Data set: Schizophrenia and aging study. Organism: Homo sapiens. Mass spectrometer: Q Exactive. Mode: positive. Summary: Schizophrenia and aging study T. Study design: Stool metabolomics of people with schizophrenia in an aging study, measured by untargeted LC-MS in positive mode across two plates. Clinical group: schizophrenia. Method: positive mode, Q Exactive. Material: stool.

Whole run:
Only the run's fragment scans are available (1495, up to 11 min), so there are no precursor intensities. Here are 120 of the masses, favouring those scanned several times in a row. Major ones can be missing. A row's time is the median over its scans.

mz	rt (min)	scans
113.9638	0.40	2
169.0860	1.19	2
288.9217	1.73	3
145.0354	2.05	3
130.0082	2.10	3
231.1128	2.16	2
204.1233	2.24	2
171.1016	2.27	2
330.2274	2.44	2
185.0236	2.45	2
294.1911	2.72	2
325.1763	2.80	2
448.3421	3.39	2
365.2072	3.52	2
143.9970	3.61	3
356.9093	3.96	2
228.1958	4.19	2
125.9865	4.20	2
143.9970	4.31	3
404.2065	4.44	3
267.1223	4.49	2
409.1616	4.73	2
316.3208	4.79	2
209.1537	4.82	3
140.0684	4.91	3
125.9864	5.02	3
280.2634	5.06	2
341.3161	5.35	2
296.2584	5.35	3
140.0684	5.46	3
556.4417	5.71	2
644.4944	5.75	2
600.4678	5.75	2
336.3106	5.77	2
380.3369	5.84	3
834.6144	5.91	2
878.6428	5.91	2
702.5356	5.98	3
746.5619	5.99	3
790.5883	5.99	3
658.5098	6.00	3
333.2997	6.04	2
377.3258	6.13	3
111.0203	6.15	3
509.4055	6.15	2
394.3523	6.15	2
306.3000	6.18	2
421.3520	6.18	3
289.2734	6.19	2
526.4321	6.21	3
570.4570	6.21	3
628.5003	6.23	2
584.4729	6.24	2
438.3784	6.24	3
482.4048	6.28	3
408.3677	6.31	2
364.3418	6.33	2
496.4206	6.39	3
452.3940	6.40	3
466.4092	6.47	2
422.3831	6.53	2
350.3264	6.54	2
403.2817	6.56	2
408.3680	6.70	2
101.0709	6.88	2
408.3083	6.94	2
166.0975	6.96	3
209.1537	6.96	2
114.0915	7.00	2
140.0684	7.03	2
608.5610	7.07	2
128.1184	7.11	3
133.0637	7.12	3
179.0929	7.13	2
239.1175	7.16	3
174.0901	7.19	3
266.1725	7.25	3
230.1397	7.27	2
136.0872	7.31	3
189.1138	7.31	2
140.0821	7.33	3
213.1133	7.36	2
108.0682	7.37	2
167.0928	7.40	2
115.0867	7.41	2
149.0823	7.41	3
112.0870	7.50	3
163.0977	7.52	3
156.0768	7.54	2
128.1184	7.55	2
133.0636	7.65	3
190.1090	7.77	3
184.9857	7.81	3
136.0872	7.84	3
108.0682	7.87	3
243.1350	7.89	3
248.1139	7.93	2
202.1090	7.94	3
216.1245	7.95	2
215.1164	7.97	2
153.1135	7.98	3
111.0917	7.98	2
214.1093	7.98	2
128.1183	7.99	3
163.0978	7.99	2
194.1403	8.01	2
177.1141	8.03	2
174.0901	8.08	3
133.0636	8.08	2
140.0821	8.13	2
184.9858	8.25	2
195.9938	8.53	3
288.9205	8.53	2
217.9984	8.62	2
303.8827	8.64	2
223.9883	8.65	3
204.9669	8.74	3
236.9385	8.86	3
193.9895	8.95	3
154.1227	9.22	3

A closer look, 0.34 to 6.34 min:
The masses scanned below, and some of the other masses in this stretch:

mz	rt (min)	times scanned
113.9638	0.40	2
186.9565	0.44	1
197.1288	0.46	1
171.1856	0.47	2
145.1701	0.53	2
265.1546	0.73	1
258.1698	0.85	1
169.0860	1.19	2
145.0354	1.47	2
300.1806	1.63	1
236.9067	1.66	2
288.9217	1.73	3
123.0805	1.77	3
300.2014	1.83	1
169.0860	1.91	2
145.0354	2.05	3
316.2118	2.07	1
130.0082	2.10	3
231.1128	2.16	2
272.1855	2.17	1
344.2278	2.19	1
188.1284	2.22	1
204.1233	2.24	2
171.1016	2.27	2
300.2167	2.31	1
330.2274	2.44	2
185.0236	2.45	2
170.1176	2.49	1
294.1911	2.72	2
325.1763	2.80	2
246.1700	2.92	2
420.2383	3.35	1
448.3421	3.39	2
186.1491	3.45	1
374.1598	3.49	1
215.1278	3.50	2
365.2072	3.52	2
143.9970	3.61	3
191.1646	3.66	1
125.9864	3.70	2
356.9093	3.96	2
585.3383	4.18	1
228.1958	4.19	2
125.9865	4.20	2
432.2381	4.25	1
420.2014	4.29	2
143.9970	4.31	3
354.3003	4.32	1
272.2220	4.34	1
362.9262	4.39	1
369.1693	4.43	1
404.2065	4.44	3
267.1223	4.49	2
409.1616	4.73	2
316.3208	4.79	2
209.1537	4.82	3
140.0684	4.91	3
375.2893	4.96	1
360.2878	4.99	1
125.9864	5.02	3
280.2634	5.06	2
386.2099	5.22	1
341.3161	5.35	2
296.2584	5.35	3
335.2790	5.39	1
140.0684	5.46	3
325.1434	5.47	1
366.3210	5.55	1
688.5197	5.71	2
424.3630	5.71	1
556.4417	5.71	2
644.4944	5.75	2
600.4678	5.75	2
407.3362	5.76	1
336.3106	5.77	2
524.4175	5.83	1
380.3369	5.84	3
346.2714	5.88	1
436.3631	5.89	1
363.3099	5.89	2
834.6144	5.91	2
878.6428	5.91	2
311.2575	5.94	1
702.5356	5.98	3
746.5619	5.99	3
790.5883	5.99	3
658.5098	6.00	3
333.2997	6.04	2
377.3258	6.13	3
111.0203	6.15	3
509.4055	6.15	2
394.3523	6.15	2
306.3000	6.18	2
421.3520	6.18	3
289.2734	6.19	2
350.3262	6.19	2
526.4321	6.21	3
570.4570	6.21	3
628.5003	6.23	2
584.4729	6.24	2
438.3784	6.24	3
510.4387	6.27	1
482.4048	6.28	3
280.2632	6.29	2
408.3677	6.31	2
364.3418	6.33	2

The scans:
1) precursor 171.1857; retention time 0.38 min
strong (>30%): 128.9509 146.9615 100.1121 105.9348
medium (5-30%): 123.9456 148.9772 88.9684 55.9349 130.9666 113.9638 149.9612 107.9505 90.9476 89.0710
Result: Likely inorganic or metal-containing ion.

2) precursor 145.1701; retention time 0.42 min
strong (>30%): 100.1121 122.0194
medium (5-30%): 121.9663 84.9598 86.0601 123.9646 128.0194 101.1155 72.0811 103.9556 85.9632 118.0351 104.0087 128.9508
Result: Ion C8H21N2+, likely [M+H]+ of C8H20N2; structure open. Much of the strong signal is not assigned to this ion.

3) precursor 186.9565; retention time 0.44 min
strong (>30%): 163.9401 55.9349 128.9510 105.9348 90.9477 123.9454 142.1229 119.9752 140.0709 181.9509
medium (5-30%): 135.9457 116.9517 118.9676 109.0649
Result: Likely inorganic or metal-containing ion.

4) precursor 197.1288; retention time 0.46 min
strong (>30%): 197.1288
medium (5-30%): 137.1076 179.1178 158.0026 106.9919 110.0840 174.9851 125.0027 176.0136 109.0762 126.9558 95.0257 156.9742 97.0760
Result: Composition C10H17N2O2+; not identified further. A better scan would help confirm this.

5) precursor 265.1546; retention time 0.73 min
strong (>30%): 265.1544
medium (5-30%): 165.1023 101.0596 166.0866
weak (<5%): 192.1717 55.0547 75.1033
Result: Composition C14H21N2O3+; not identified further.
Fragment ions: 55.0547 = C4H7+; 101.0596 = C5H9O2+; 165.1023 = C9H13N2O+; 166.0866 = C9H12NO2+ (C5H9NO lost); 265.1544 = C14H21N2O3+ precursor

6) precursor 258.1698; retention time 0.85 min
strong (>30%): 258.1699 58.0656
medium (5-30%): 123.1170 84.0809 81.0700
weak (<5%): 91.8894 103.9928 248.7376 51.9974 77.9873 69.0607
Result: Ion C13H24NO4+, likely [M+H]+ of C13H23NO4; structure open.
Fragment ions: 58.0656 = C3H8N+; 81.0700 = C6H9+; 84.0809 = C5H10N+; 123.1170 = C9H15+; 258.1699 = C13H24NO4+ precursor
Chance of each structure for C13H23NO4 [M+H]+: 39% 4-oxo-4-(2,2,6,6-tetramethylpiperidin-4-yl)oxybutanoic acid, CC1(C)CC(OC(=O)CCC(=O)O)CC(C)(C)N1; 7% COC(=O)CC(=O)OC1CC(C)(C)NC(C)(C)C1; 54% none of these

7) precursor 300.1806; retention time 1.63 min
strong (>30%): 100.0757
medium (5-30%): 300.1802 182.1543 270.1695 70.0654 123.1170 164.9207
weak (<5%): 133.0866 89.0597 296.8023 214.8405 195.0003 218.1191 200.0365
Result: Composition C15H26NO5+; not identified further.
Fragment ions: 70.0654 = C4H8N+; 89.0597 = C4H9O2+; 100.0757 = C5H10NO+; 123.1170 = C9H15+; 133.0866 = C6H13O3+; 182.1543 = C11H20NO+; 270.1695 = C14H24NO4+ (CH2O lost); 300.1802 = C15H26NO5+ precursor

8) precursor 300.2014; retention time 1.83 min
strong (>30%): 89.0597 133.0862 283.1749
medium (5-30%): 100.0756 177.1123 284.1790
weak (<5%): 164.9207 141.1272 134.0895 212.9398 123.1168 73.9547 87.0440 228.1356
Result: Best structure, with high confidence: Hexaethylene glycol, OCCOCCOCCOCCOCCOCCO (C12H26O7, [M+NH4]+). Class: Organooxygen compounds.
Fragment ions: 89.0597 = C4H9O2+ (piece *CCOCCO); 133.0862 = C6H13O3+ (piece *CCOCCOCCO); 141.1272 = C9H17O+; 283.1749 = C12H27O7+ (NH3 lost)
Chance of each structure for C12H26O7 [M+NH4]+: 92% Hexaethylene glycol, OCCOCCOCCOCCOCCOCCO; 8% none of these

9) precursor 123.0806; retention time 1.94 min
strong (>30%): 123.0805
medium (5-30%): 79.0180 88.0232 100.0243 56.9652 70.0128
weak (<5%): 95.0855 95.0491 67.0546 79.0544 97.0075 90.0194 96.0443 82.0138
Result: Ion C8H11O+, likely [M+H]+ of C8H10O; structure open.
Fragment ions: 67.0546 = C5H7+ (C3H4O lost); 79.0180 = C5H3O+ (C3H8 lost); 79.0544 = C6H7+ (C2H4O lost); 95.0491 = C6H7O+ (C2H4 lost); 95.0855 = C7H11+ (CO lost); 123.0805 = C8H11O+ precursor

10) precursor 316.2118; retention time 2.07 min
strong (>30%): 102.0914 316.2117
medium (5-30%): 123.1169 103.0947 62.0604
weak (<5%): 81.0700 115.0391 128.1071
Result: Ion C16H30NO5+, likely [M+H]+ of C16H29NO5; structure open. Class: Fatty Acyls.
Fragment ions: 62.0604 = C2H8NO+; 81.0700 = C6H9+; 102.0914 = C5H12NO+; 123.1169 = C9H15+; 316.2117 = C16H30NO5+ precursor
Chance of each structure for C16H29NO5 [M+H]+: 11% COC(=O)CCC(=O)OCCN1C(C)(C)CC(O)CC1(C)C; 3% CC1(C)CC(OC(=O)CCCC(=O)O)CC(C)(C)N1CCO (in silico); 3% COC(=O)CCC(=O)OC1CC(C)(C)N(CCO)C(C)(C)C1 (in silico); 83% none of these

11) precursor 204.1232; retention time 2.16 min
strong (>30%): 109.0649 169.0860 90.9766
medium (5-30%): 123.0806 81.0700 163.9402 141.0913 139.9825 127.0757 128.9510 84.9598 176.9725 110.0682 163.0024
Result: Ion C9H18NO4+, likely [M+NH4]+ of C9H14O4; structure open.
Fragment ions: 81.0700 = C6H9+; 109.0649 = C7H9O+; 123.0806 = C8H11O+; 127.0757 = C7H11O2+ (C2H7NO2 lost); 141.0913 = C8H13O2+ (CH5NO2 lost); 169.0860 = C9H13O3+ (H2O + NH3 lost)
Chance of each structure for C9H14O4 [M+NH4]+: 35% 1,1-Cyclopentanediacetic acid, O=C(O)CC1(CC(=O)O)CCCC1; 65% none of these

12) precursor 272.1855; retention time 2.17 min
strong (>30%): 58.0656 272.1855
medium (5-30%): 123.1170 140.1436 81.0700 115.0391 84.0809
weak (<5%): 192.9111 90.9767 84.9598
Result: Ion C14H26NO4+, likely [M+H]+ of C14H25NO4; structure open.
Fragment ions: 58.0656 = C3H8N+; 81.0700 = C6H9+; 84.0809 = C5H10N+; 115.0391 = C5H7O3+; 123.1170 = C9H15+; 140.1436 = C9H18N+; 272.1855 = C14H26NO4+ precursor
Chance of each structure for C14H25NO4 [M+H]+: 25% COC(=O)CCC(=O)OC1CC(C)(C)NC(C)(C)C1; 23% CC1(C)CC(OC(=O)CCCC(=O)O)CC(C)(C)N1; 4% CC(CC(=O)OC1CC(C)(C)NC(C)(C)C1)C(=O)O; 48% none of these

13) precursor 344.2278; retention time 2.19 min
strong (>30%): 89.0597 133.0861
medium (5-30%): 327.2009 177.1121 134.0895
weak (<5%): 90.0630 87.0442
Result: Best structure, with high confidence: heptaethylene glycol, OCCOCCOCCOCCOCCOCCOCCO (C14H30O8, [M+NH4]+). Class: Organooxygen compounds.
Fragment ions: 89.0597 = C4H9O2+ (piece *CCOCCO); 133.0861 = C6H13O3+ (piece *CCOCCOCCO); 177.1121 = C8H17O4+ (piece *CCOCCOCCOCCO); 327.2009 = C14H31O8+ (NH3 lost)
Chance of each structure for C14H30O8 [M+NH4]+: 96% heptaethylene glycol, OCCOCCOCCOCCOCCOCCOCCO; 4% none of these

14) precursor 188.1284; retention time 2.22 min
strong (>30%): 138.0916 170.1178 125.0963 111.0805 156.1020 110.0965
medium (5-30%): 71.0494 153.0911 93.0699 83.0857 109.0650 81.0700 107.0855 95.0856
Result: Composition C9H18NO3+; not identified further.
Fragment ions: 71.0494 = C4H7O+; 81.0700 = C6H9+; 83.0857 = C6H11+; 93.0699 = C7H9+; 95.0856 = C7H11+ (C2H7NO3 lost); 107.0855 = C8H11+; 109.0650 = C7H9O+; 110.0965 = C7H12N+ (C2H6O3 lost); 111.0805 = C7H11O+ (C2H7NO2 lost); 125.0963 = C8H13O+ (CH5NO2 lost); 138.0916 = C8H12NO+; 153.0911 = C9H13O2+ (H2O + NH3 lost); 156.1020 = C8H14NO2+ (CH4O lost); 170.1178 = C9H16NO2+ (H2O lost)

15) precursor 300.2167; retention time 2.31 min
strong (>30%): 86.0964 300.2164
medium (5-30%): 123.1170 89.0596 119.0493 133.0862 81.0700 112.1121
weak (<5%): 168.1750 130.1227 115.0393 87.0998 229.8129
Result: Composition C16H30NO4+; not identified further.
Fragment ions: 81.0700 = C6H9+; 86.0964 = C5H12N+; 112.1121 = C7H14N+; 119.0493 = C8H7O+; 123.1170 = C9H15+; 300.2164 = C16H30NO4+ precursor

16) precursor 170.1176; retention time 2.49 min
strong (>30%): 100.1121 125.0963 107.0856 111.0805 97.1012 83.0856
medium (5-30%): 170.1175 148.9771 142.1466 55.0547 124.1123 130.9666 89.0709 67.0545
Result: Ion C9H16NO2+, likely [M+H]+ of C9H15NO2; structure open.
Fragment ions: 55.0547 = C4H7+; 67.0545 = C5H7+; 83.0856 = C6H11+ (C3H5NO2 lost); 97.1012 = C7H13+ (C2H3NO2 lost); 100.1121 = C6H14N+ (C3H2O2 lost); 107.0856 = C8H11+ (CH5NO2 lost); 111.0805 = C7H11O+ (C2H5NO lost); 124.1123 = C8H14N+ (CH2O2 lost); 125.0963 = C8H13O+ (CH3NO lost); 170.1175 = C9H16NO2+ precursor

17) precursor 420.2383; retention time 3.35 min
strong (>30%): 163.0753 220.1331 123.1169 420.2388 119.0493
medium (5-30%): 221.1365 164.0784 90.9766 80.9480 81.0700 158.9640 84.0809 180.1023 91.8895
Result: Ion C23H34NO6+, likely [M+H]+ of C23H33NO6; structure open. Class: Benzene and substituted derivatives.
Fragment ions: 81.0700 = C6H9+; 84.0809 = C5H10N+; 119.0493 = C8H7O+; 123.1169 = C9H15+; 163.0753 = C10H11O2+; 180.1023 = C10H14NO2+; 220.1331 = C13H18NO2+; 420.2388 = C23H34NO6+ precursor
Chance of each structure for C23H33NO6 [M+H]+: 16% Cc1ccc(C(=O)OCCN2C(C)(C)CC(OC(=O)CCC(=O)O)CC2(C)C)cc1 (in silico); 84% none of these

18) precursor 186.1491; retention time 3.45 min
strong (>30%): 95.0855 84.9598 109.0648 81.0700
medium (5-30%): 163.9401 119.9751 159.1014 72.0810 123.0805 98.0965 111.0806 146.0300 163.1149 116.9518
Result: Composition C10H20NO2+; not identified further.
Fragment ions: 81.0700 = C6H9+; 95.0855 = C7H11+ (C3H9NO2 lost); 109.0648 = C7H9O+; 111.0806 = C7H11O+ (C3H9NO lost); 123.0805 = C8H11O+

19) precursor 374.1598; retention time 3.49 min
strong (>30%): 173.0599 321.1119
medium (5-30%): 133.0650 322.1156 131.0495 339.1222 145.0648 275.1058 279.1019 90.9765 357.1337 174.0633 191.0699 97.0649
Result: Ion C20H24NO6+, likely [M+NH4]+ of C20H20O6; structure open.
Fragment ions: 97.0649 = C6H9O+; 131.0495 = C9H7O+; 133.0650 = C9H9O+; 145.0648 = C10H9O+; 173.0599 = C11H9O2+; 191.0699 = C11H11O3+; 279.1019 = C18H15O3+; 321.1119 = C20H17O4+ (2 H2O + NH3 lost); 339.1222 = C20H19O5+ (H2O + NH3 lost); 357.1337 = C20H21O6+ (NH3 lost)

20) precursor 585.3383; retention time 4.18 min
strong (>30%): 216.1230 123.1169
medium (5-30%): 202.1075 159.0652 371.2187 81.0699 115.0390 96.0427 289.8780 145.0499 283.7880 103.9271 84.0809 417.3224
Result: Tentative composition C29H49N2O10+.
Fragment ions: 81.0699 = C6H9+; 84.0809 = C5H10N+; 115.0390 = C5H7O3+; 123.1169 = C9H15+; 145.0499 = C6H9O4+; 159.0652 = C7H11O4+; 202.1075 = C9H16NO4+; 216.1230 = C10H18NO4+; 371.2187 = C18H31N2O6+; 417.3224 = C23H45O6+

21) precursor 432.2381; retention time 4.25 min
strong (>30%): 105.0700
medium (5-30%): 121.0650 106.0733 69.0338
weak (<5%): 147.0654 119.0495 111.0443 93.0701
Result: Ion C24H34NO6+, likely [M+NH4]+ of C24H30O6; structure open.
Fragment ions: 69.0338 = C4H5O+; 105.0700 = C8H9+; 121.0650 = C8H9O+

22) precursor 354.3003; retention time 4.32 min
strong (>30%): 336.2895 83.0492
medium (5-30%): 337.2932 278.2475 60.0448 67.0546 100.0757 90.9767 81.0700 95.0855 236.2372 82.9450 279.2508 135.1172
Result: Ion C21H40NO3+, likely [M+H]+ of C21H39NO3; structure open.
Fragment ions: 60.0448 = C2H6NO+; 67.0546 = C5H7+; 81.0700 = C6H9+; 83.0492 = C5H7O+; 95.0855 = C7H11+; 100.0757 = C5H10NO+; 135.1172 = C10H15+; 236.2372 = C16H30N+; 278.2475 = C18H32NO+ (C3H8O2 lost); 336.2895 = C21H38NO2+ (H2O lost)

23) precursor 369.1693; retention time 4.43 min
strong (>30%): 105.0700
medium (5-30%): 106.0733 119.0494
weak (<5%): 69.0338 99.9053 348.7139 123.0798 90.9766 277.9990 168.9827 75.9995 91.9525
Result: Composition C22H25O5+; not identified further.
Fragment ions: 69.0338 = C4H5O+; 105.0700 = C8H9+; 119.0494 = C8H7O+

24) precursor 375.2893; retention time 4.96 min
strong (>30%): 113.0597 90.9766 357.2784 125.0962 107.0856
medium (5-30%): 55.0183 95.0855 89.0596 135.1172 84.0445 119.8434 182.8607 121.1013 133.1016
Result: Composition C24H39O3+; not identified further.
Fragment ions: 55.0183 = C3H3O+; 95.0855 = C7H11+; 107.0856 = C8H11+; 113.0597 = C6H9O2+; 121.1013 = C9H13+; 125.0962 = C8H13O+; 133.1016 = C10H13+; 135.1172 = C10H15+; 357.2784 = C24H37O2+ (H2O lost)

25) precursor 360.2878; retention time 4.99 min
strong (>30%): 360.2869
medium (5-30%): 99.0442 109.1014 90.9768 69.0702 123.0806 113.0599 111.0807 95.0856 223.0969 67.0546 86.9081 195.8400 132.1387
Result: Tentative composition C21H39NNaO2+. This ion alone may not settle the call.
Fragment ions: 67.0546 = C5H7+; 69.0702 = C5H9+; 95.0856 = C7H11+; 99.0442 = C5H7O2+; 109.1014 = C8H13+; 111.0807 = C7H11O+; 113.0599 = C6H9O2+; 123.0806 = C8H11O+; 132.1387 = C7H18NO+; 360.2869 = C21H39NNaO2+ precursor

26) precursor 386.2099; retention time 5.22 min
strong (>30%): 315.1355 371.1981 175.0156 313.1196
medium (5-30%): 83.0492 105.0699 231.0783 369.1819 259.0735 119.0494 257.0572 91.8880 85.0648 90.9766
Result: Low-mass fragments fit 105.0699 C8H9+, 85.0648 C5H9O+, 83.0492 C5H7O+. Ranked ion formulas (unconfirmed): C19H33NO5P+, score 0.11. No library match.

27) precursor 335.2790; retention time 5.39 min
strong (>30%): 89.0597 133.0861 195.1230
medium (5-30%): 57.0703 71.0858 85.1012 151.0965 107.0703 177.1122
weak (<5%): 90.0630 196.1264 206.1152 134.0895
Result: Composition C18H39O5+; not identified further. Class: Organooxygen compounds.
Fragment ions: 57.0703 = C4H9+; 71.0858 = C5H11+; 85.1012 = C6H13+; 107.0703 = C4H11O3+; 151.0965 = C6H15O4+; 195.1230 = C8H19O5+

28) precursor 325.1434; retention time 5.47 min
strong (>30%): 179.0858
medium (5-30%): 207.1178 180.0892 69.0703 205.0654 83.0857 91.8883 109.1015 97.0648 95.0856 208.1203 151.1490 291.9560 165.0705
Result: Ion C20H21O4+, likely [M+H]+ of C20H20O4; structure open.
Fragment ions: 69.0703 = C5H9+; 83.0857 = C6H11+; 95.0856 = C7H11+; 97.0648 = C6H9O+; 109.1015 = C8H13+; 165.0705 = C13H9+; 179.0858 = C14H11+; 205.0654 = C15H9O+; 207.1178 = C16H15+

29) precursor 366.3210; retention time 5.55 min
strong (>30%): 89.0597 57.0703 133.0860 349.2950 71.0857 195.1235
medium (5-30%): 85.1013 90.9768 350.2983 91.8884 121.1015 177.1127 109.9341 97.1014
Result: Ion C19H44NO5+, likely [M+NH4]+ of C19H40O5; structure open. Class: Organooxygen compounds.
Fragment ions: 57.0703 = C4H9+; 71.0857 = C5H11+; 85.1013 = C6H13+; 97.1014 = C7H13+; 121.1015 = C9H13+; 195.1235 = C8H19O5+; 349.2950 = C19H41O5+ (NH3 lost)
Chance of each structure for C19H40O5 [M+NH4]+: 50% 2-[2-[2-(2-undecoxyethoxy)ethoxy]ethoxy]ethanol, CCCCCCCCCCCOCCOCCOCCOCCO; 4% 2-[2-[2-[2-(9-methyldecoxy)ethoxy]ethoxy]ethoxy]ethanol, CC(C)CCCCCCCCOCCOCCOCCOCCO; 46% none of these

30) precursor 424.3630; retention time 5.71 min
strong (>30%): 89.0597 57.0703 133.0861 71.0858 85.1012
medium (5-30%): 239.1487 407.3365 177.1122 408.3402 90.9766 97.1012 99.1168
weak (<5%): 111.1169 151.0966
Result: Tentatively Laureth-5, CCCCCCCCCCCCOCCOCCOCCOCCOCCO or a related isomer (C22H46O6, [M+NH4]+). Class: Organooxygen compounds.
Fragment ions: 57.0703 = C4H9+; 71.0858 = C5H11+; 85.1012 = C6H13+; 97.1012 = C7H13+; 99.1168 = C7H15+; 111.1169 = C8H15+; 151.0966 = C6H15O4+; 239.1487 = C10H23O6+; 407.3365 = C22H47O6+ (NH3 lost)

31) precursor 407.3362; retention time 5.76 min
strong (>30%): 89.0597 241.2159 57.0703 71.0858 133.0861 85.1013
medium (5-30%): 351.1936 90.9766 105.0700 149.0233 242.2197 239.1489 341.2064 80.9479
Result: Appears at about the same time as scan 30, and the two masses fit one molecule, C22H46O6, as [M+NH4]+ there and [M+H]+ here. That would make the ion C22H47O6+.
Fragment ions: 57.0703 = C4H9+; 71.0858 = C5H11+; 85.1013 = C6H13+; 105.0700 = C8H9+; 239.1489 = C10H23O6+

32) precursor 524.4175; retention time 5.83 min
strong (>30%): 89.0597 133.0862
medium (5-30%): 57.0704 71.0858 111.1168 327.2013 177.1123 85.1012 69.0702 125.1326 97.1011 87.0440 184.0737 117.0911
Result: Ion C27H58NO8+, likely [M+NH4]+ of C27H54O8; structure open.
Fragment ions: 57.0704 = C4H9+; 69.0702 = C5H9+; 71.0858 = C5H11+; 85.1012 = C6H13+; 87.0440 = C4H7O2+; 97.1011 = C7H13+; 111.1168 = C8H15+; 117.0911 = C6H13O2+; 125.1326 = C9H17+; 327.2013 = C14H31O8+

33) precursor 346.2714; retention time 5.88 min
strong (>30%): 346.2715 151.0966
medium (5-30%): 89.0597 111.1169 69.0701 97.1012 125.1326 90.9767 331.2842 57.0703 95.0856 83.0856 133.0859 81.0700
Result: Composition C20H37NNaO2+; not identified further. This ion alone may not settle the call.
Fragment ions: 57.0703 = C4H9+; 69.0701 = C5H9+; 81.0700 = C6H9+; 83.0856 = C6H11+; 95.0856 = C7H11+; 97.1012 = C7H13+; 111.1169 = C8H15+; 125.1326 = C9H17+; 346.2715 = C20H37NNaO2+ precursor

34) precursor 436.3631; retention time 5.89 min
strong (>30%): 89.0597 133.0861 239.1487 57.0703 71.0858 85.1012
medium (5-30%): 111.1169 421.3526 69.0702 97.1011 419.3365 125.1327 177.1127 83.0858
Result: Ion C23H50NO6+, likely [M+NH4]+ of C23H46O6; structure open. Class: Organooxygen compounds.
Fragment ions: 57.0703 = C4H9+; 69.0702 = C5H9+; 71.0858 = C5H11+; 83.0858 = C6H11+; 85.1012 = C6H13+; 97.1011 = C7H13+; 111.1169 = C8H15+; 125.1327 = C9H17+; 239.1487 = C10H23O6+; 419.3365 = C23H47O6+ (NH3 lost)
Chance of each structure for C23H46O6 [M+NH4]+: 7% CCCCCCCCCCCC1COCCOCCOCCOCCOCCO1 (in silico); 5% CCCCCCCCCCCC=COCCOCCOCCOCCOCCO (in silico); 88% none of these

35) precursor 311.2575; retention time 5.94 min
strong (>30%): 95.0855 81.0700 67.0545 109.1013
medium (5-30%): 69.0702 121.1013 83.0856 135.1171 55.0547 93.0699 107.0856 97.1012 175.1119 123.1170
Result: Composition C19H35O3+; not identified further.
Fragment ions: 55.0547 = C4H7+; 67.0545 = C5H7+; 69.0702 = C5H9+; 81.0700 = C6H9+; 83.0856 = C6H11+; 93.0699 = C7H9+; 95.0855 = C7H11+; 97.1012 = C7H13+; 107.0856 = C8H11+; 109.1013 = C8H13+; 121.1013 = C9H13+; 123.1170 = C9H15+; 135.1171 = C10H15+

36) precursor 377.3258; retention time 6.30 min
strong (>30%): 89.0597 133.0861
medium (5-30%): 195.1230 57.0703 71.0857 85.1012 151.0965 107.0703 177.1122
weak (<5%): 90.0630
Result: Composition C21H45O5+; not identified further. Class: Organooxygen compounds.
Fragment ions: 57.0703 = C4H9+; 71.0857 = C5H11+; 85.1012 = C6H13+; 107.0703 = C4H11O3+; 151.0965 = C6H15O4+; 195.1230 = C8H19O5+

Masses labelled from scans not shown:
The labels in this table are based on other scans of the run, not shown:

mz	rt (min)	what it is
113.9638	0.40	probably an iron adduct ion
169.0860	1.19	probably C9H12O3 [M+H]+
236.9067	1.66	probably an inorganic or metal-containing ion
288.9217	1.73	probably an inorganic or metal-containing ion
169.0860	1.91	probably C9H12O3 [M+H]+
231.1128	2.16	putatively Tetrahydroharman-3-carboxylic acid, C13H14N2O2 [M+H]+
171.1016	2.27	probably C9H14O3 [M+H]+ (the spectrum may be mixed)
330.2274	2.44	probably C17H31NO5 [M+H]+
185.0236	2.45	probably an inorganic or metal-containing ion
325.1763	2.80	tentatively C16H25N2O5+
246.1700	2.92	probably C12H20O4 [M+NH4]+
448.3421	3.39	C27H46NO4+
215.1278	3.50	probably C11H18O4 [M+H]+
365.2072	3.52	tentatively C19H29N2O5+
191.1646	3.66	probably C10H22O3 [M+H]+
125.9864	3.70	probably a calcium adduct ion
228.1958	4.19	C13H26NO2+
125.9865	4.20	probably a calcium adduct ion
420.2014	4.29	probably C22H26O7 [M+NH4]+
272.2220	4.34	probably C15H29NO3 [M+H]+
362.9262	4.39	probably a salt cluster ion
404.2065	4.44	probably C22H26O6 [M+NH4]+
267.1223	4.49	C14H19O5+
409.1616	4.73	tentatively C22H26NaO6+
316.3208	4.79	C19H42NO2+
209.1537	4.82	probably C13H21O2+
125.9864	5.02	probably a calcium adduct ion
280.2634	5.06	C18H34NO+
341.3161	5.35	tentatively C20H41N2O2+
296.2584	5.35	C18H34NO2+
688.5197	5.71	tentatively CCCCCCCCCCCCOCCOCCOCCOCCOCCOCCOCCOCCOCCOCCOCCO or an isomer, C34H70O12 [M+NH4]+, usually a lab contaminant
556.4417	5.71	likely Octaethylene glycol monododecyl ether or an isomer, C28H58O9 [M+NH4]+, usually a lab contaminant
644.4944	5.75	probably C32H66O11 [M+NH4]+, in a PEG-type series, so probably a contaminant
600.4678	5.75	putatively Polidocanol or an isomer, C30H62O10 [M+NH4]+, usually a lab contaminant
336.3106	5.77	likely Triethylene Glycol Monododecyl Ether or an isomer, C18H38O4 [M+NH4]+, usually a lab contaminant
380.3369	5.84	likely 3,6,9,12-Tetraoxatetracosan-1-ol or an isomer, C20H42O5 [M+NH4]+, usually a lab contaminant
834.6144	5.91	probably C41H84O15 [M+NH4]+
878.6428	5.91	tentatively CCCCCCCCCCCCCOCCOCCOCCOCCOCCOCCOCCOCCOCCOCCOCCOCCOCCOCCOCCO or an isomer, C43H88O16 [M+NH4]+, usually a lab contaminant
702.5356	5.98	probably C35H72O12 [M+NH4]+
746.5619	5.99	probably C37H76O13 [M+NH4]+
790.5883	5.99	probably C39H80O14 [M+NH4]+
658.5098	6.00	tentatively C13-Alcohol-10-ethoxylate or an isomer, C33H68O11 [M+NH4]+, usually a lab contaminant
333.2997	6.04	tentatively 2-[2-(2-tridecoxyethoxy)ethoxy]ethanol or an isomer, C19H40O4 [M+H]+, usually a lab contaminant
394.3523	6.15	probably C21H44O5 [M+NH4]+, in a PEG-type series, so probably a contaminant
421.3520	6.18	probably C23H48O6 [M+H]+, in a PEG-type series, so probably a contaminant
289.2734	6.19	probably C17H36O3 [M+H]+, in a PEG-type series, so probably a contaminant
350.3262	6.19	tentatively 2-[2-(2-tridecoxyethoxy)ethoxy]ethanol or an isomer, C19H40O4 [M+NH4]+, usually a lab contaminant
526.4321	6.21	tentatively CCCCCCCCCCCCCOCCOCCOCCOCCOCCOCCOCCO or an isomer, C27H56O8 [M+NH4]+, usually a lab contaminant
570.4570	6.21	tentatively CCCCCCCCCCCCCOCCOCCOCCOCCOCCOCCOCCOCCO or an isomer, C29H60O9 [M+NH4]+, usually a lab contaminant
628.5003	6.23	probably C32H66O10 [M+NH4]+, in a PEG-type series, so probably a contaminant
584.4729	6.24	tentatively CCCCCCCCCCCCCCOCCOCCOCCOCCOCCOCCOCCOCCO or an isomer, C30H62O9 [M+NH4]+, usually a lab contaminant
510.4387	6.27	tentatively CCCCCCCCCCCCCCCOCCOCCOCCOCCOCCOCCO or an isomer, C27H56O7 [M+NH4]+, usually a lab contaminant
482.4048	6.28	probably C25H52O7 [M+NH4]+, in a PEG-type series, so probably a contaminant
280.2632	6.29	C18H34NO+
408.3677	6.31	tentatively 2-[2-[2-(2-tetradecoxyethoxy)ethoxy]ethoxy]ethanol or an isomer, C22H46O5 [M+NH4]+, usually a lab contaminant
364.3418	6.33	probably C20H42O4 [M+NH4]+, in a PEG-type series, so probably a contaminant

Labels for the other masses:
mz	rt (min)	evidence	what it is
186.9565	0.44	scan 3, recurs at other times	probably an inorganic or metal-containing ion (perhaps background, or a peak's tail)
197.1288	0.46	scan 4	probably C10H17N2O2+
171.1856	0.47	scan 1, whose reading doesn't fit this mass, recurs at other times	no label (perhaps background, or a peak's tail)
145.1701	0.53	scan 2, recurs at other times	probably C8H20N2 [M+H]+ (the spectrum may be mixed) (perhaps background, or a peak's tail)
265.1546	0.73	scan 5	C14H21N2O3+
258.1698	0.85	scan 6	probably C13H23NO4 [M+H]+
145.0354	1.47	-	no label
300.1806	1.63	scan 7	C15H26NO5+
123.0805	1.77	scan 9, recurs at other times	probably C8H10O [M+H]+ (perhaps background, or a peak's tail)
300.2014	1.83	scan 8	Hexaethylene glycol, C12H26O7 [M+NH4]+, usually a lab contaminant
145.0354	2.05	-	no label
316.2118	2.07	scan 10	probably C16H29NO5 [M+H]+
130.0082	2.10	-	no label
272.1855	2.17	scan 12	probably C14H25NO4 [M+H]+
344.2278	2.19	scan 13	heptaethylene glycol, C14H30O8 [M+NH4]+, usually a lab contaminant
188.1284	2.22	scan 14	C9H18NO3+
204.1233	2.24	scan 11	probably C9H14O4 [M+NH4]+
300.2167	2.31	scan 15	C16H30NO4+
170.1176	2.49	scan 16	probably C9H15NO2 [M+H]+
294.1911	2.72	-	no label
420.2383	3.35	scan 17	probably C23H33NO6 [M+H]+
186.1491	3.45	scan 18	C10H20NO2+
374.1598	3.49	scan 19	probably C20H20O6 [M+NH4]+
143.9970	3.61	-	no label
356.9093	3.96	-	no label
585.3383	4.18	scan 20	tentatively C29H49N2O10+
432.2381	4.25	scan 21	probably C24H30O6 [M+NH4]+
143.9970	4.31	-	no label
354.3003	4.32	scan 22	probably C21H39NO3 [M+H]+
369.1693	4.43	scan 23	C22H25O5+
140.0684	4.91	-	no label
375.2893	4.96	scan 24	C24H39O3+
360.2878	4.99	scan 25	tentatively C21H39NNaO2+
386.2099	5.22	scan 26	no label
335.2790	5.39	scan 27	C18H39O5+
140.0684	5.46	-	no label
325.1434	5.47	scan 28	probably C20H20O4 [M+H]+
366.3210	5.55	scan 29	probably C19H40O5 [M+NH4]+
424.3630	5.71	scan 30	tentatively Laureth-5 or an isomer, C22H46O6 [M+NH4]+, usually a lab contaminant
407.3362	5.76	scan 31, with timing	probably [M+H]+ of the molecule that gives 424.3630 (tentatively Laureth-5 or an isomer), usually a lab contaminant
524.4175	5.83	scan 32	probably C27H54O8 [M+NH4]+
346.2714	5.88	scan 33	probably C20H37NNaO2+
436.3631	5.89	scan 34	probably C23H46O6 [M+NH4]+
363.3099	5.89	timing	probably [M+H]+ of the molecule that gives 380.3369 (likely 3,6,9,12-Tetraoxatetracosan-1-ol or an isomer), usually a lab contaminant
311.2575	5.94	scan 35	C19H35O3+
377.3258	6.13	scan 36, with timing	probably [M+H]+ of the molecule that gives 394.3523 (C21H44O5), in a PEG-type series, so probably a contaminant
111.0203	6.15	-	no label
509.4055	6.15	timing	probably [M+H]+ of the molecule that gives 526.4321 (tentatively CCCCCCCCCCCCCOCCOCCOCCOCCOCCOCCOCCO or an isomer), usually a lab contaminant
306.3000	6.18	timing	probably [M+NH4]+ of the molecule that gives 289.2734 (C17H36O3), in a PEG-type series, so probably a contaminant
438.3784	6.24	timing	probably [M+NH4]+ of the molecule that gives 421.3520 (C23H48O6), in a PEG-type series, so probably a contaminant

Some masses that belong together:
- At 5.71 min, 2 masses probably come from one molecule, tentatively Laureth-5 or an isomer (C22H46O6), usually a lab contaminant: 424.3630 [M+NH4]+ and 407.3362 [M+H]+.
- At 5.84 min, 2 masses probably come from one molecule, likely 3,6,9,12-Tetraoxatetracosan-1-ol or an isomer (C20H42O5), usually a lab contaminant: 380.3369 [M+NH4]+ and 363.3099 [M+H]+.
- At 6.15 min, 2 masses probably come from one molecule, C21H44O5, in a PEG-type series, so probably a contaminant: 394.3523 [M+NH4]+ and 377.3258 [M+H]+.
- At 6.18 min, 2 masses probably come from one molecule, C23H48O6, in a PEG-type series, so probably a contaminant: 421.3520 [M+H]+ and 438.3784 [M+NH4]+.
- At 6.19 min, 2 masses probably come from one molecule, C17H36O3, in a PEG-type series, so probably a contaminant: 289.2734 [M+H]+ and 306.3000 [M+NH4]+.
- At 6.21 min, 2 masses probably come from one molecule, tentatively CCCCCCCCCCCCCOCCOCCOCCOCCOCCOCCOCCO or an isomer (C27H56O8), usually a lab contaminant: 526.4321 [M+NH4]+ and 509.4055 [M+H]+.